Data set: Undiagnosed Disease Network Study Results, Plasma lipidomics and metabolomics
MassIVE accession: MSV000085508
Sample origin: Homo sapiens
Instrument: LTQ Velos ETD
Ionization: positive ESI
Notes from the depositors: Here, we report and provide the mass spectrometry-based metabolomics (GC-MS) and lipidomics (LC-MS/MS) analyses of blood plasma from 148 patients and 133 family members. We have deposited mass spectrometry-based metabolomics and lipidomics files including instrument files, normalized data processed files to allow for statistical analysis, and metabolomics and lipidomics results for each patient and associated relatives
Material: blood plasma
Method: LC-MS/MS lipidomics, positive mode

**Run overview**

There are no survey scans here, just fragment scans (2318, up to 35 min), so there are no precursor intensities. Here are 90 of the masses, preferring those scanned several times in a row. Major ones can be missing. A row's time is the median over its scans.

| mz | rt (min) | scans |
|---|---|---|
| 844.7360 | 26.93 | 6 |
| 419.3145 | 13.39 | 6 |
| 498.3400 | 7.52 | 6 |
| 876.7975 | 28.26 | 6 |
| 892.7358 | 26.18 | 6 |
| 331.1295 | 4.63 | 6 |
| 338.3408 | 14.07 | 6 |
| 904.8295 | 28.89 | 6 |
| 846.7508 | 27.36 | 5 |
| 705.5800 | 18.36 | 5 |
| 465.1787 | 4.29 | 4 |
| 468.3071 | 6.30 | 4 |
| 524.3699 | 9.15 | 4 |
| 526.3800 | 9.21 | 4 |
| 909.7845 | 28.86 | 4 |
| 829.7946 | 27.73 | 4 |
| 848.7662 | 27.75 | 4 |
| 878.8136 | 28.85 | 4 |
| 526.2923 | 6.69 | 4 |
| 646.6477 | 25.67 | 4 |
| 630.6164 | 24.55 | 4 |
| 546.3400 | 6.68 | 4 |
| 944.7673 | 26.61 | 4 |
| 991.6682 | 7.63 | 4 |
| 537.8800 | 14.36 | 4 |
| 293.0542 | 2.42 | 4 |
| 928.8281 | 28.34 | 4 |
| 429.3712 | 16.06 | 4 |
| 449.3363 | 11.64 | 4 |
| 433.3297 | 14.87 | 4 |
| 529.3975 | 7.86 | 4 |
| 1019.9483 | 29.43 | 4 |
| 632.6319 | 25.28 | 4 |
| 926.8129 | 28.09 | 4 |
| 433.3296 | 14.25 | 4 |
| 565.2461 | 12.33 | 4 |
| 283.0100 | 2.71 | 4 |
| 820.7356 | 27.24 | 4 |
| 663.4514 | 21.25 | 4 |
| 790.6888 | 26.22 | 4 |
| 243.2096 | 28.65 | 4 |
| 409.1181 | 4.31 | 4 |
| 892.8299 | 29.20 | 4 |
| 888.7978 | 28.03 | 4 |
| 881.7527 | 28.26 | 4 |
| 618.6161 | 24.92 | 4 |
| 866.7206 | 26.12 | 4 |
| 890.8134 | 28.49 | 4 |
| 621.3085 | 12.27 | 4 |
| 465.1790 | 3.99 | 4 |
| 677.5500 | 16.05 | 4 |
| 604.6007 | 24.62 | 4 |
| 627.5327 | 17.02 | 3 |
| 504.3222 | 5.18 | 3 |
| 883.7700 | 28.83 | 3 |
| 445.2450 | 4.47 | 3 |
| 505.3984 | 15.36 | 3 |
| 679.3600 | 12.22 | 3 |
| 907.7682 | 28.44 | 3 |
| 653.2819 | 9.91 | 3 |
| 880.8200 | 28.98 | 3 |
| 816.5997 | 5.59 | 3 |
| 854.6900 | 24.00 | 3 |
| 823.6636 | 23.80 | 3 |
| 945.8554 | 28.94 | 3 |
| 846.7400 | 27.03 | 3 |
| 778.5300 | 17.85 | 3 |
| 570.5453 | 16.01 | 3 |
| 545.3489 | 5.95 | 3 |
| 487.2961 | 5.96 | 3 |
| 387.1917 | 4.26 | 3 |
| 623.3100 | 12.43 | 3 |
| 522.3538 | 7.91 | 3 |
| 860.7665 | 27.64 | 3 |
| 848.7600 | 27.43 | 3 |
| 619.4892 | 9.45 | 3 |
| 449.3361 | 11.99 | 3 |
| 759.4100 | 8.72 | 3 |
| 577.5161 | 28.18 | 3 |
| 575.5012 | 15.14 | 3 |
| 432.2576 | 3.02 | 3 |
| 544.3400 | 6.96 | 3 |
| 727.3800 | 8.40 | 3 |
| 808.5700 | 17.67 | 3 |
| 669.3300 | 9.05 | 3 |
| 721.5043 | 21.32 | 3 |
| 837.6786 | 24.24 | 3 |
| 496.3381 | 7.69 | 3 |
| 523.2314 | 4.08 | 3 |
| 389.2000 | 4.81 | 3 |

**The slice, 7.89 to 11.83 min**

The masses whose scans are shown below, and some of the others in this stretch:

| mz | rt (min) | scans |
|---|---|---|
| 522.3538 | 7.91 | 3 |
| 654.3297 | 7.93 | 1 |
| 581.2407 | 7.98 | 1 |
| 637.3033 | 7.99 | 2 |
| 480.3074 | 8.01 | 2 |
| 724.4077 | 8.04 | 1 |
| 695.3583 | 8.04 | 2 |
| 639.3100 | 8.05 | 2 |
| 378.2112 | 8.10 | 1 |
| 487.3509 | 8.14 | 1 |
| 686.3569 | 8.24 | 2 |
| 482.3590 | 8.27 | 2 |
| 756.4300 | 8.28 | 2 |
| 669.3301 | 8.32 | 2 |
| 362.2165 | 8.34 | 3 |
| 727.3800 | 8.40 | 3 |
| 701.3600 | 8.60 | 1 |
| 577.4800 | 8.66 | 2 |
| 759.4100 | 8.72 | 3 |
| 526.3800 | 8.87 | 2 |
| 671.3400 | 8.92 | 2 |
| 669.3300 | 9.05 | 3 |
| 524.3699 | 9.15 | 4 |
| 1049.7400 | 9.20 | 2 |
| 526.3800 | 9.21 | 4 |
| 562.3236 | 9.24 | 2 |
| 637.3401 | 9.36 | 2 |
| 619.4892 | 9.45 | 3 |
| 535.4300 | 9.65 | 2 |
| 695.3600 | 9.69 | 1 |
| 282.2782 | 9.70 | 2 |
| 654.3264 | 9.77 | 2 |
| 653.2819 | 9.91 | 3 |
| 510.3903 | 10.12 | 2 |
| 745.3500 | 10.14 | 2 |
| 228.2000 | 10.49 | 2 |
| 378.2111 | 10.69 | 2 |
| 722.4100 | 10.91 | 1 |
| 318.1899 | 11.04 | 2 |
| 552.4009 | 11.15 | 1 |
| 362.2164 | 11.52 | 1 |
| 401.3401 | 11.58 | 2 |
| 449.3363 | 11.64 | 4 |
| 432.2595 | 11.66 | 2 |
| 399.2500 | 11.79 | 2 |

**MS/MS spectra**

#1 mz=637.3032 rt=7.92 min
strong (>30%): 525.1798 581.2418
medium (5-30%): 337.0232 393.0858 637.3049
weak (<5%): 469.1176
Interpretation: Ion formula probably C33H51O8P2+. This ion alone may not settle the call.
Fragment ions:
337.0232 = C11H15O8P2+
393.0858 = C15H23O8P2+
469.1176 = C21H27O8P2+
525.1798 = C25H35O8P2+
581.2418 = C29H43O8P2+ loss of C4H8
637.3049 = C33H51O8P2+ (precursor)

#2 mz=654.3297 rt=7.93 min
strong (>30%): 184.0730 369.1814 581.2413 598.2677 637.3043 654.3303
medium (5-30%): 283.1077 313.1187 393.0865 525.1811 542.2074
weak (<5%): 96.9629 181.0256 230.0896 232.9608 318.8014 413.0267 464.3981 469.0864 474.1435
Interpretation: Ion formula probably C33H54NO8P2+. This scan alone may not settle the call.
Fragment ions:
181.0256 = C5H10O5P+
184.0730 = C5H15NO4P+
283.1077 = C14H20O4P+
313.1187 = C15H22O5P+
369.1814 = C19H30O5P+
393.0865 = C15H23O8P2+
525.1811 = C25H35O8P2+
542.2074 = C25H38NO8P2+
581.2413 = C29H43O8P2+ loss of C4H11N
598.2677 = C29H46NO8P2+ loss of C4H8
637.3043 = C33H51O8P2+ loss of NH3
654.3303 = C33H54NO8P2+ (precursor)

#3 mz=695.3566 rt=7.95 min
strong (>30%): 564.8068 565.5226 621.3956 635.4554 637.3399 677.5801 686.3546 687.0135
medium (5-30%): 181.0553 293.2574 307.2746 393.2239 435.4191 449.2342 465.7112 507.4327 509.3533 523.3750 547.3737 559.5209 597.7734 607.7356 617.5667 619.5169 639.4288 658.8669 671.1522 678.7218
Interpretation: Ion formula probably C35H57N2O8P2+. This ion alone may not settle the call.

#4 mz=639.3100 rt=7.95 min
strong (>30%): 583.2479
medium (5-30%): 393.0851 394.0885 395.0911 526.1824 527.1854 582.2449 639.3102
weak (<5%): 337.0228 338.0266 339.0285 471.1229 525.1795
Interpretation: Neutral losses: C4H8 to 583.2479. Tentative formulas, best first: C31H47N2O12+, score 0.09.

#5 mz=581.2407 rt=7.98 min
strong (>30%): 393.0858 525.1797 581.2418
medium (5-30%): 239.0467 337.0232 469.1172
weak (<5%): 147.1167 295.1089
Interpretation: Neutral losses: C4H8 to 525.1797. Fragments with one fitting formula: 147.1167 C11H15+. Tentative formulas, best first: C29H43O8P2+, score 0.19.

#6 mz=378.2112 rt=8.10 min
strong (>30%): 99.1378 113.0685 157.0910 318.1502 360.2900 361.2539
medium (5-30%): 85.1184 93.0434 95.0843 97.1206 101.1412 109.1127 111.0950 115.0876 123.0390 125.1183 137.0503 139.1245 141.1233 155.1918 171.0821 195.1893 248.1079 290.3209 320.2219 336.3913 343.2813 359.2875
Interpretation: Ion formula probably C17H32NO8+. This scan alone may not settle the call.

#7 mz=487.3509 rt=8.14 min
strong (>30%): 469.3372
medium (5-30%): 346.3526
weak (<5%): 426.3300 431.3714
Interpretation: Ion formula probably C29H47N2O4+. This scan alone may not settle the call.

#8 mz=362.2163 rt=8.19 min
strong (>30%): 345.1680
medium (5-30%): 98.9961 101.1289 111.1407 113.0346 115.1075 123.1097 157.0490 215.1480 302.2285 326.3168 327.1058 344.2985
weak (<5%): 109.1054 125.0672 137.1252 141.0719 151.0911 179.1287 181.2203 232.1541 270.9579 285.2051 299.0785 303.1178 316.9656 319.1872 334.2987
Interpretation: Ion formula C17H32NO7+; adduct and structure open. This scan alone may not settle the call.

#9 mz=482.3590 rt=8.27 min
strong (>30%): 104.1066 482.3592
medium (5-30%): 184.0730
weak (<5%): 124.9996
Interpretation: Likely the lipid LPC O-16:0 (C24H52NO6P, [M+H]+).
Fragment ions:
104.1066 = C5H14NO+
124.9996 = C2H6O4P+
184.0730 = C5H15NO4P+
482.3592 = C24H53NO6P+ (precursor)

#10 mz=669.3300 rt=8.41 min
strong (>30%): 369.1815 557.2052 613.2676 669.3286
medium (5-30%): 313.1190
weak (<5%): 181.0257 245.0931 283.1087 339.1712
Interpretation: Neutral losses: C4H8 to 613.2676. Tentative formulas, best first: C41H46N2NaO5+, score 0.14.

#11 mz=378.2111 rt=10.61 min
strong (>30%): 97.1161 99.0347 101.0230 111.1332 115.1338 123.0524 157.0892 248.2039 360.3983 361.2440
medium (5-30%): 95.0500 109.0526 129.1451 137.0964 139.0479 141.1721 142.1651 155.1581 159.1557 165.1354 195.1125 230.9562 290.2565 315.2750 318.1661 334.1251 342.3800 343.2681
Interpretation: Fragments with one fitting formula: 137.0964 C9H13O+, 101.0230 C4H5O3+.

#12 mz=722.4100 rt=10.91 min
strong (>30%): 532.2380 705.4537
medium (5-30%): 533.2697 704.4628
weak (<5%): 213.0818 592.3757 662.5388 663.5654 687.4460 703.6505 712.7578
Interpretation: C42H57N3NaO6+; most likely C42H57N3O6 as [M+Na]+. No structure assigned. This scan alone may not settle the call.
Fragment ions:
532.2380 = C28H35N3NaO6+

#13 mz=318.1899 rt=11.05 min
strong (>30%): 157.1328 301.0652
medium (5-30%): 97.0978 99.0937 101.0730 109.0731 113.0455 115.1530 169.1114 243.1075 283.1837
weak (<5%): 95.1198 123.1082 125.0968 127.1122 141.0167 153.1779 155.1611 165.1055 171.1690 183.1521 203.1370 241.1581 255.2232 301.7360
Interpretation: Ion formula C15H28NO6+; adduct and structure open. This scan alone may not settle the call. Some main peaks are unassigned, so the spectrum may be mixed.

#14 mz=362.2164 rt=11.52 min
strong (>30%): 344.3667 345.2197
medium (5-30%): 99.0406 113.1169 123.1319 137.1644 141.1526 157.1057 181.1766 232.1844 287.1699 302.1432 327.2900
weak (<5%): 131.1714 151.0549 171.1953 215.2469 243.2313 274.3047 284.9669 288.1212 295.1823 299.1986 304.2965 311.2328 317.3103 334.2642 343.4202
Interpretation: Ion formula C17H32NO7+; adduct and structure open. This scan alone may not settle the call.

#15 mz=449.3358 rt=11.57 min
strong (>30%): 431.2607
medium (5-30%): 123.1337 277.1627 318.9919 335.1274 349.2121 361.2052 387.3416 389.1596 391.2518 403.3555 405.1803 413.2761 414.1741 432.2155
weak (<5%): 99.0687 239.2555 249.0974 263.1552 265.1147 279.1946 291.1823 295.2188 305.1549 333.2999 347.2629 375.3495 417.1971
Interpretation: Ion formula probably C26H45N2O4+. This scan alone may not settle the call.

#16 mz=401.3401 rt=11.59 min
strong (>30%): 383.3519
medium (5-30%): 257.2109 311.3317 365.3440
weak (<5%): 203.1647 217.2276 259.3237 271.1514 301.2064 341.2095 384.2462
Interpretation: Ion formula C27H45O2+; adduct and structure open. This scan alone may not settle the call. Some main peaks are unassigned, so the spectrum may be mixed.

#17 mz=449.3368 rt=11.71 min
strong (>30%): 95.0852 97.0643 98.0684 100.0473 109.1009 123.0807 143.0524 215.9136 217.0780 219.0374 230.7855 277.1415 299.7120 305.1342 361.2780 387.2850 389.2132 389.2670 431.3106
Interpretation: Ion formula probably C26H45N2O4+. This scan alone may not settle the call.

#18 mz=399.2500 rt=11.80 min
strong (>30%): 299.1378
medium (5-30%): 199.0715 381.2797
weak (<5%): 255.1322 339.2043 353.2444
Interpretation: Ion formula C18H40O7P+; adduct and structure open. This scan alone may not settle the call. Some main peaks are unassigned, so the spectrum may be mixed.

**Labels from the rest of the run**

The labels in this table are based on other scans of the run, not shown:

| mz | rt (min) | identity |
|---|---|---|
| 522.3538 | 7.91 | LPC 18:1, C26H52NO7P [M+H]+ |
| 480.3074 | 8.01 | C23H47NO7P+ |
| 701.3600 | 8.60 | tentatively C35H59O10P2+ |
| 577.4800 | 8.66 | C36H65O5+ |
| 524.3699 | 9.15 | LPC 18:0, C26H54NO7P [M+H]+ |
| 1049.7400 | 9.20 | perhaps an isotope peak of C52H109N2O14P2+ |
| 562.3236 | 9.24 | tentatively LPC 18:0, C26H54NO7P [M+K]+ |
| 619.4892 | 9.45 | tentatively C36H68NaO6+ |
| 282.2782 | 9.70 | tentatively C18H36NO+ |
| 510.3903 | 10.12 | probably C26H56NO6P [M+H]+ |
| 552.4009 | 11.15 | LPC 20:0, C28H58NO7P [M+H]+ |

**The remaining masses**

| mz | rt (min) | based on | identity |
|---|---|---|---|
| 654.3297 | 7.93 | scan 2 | tentatively C33H54NO8P2+ |
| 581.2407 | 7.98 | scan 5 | unassigned |
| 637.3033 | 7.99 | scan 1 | tentatively C33H51O8P2+ |
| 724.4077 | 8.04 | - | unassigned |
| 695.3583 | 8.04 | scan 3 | tentatively C35H57N2O8P2+ |
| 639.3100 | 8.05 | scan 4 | unassigned |
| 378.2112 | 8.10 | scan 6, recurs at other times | tentatively C17H32NO8+ (perhaps background, or a peak's tail) |
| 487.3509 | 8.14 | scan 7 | tentatively C29H47N2O4+ |
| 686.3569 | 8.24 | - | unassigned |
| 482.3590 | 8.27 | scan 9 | likely LPC O-16:0, C24H52NO6P [M+H]+ |
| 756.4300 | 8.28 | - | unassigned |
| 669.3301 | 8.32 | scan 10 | unassigned |
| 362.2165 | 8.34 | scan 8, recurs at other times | probably C17H32NO7+ (perhaps background, or a peak's tail) |
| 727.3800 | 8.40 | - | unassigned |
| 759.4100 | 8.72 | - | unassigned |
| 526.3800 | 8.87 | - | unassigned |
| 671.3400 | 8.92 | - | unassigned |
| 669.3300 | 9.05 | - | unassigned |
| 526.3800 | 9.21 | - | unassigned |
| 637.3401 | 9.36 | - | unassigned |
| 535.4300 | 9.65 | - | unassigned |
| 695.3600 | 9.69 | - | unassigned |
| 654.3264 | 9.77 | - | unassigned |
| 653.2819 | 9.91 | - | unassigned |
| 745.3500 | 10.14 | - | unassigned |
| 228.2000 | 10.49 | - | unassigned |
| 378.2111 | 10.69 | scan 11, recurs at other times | unassigned (perhaps background, or a peak's tail) |
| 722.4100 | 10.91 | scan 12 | probably C42H57N3O6 [M+Na]+ |
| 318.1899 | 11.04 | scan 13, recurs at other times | probably C15H28NO6+ (the spectrum may be mixed) (perhaps background, or a peak's tail) |
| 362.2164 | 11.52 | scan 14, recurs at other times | probably C17H32NO7+ (perhaps background, or a peak's tail) |
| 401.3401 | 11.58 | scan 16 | probably C27H45O2+ (the spectrum may be mixed) |
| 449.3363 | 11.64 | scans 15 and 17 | tentatively C26H45N2O4+ |
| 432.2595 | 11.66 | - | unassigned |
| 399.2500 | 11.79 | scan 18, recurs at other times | probably C18H40O7P+ (the spectrum may be mixed) (perhaps background, or a peak's tail) |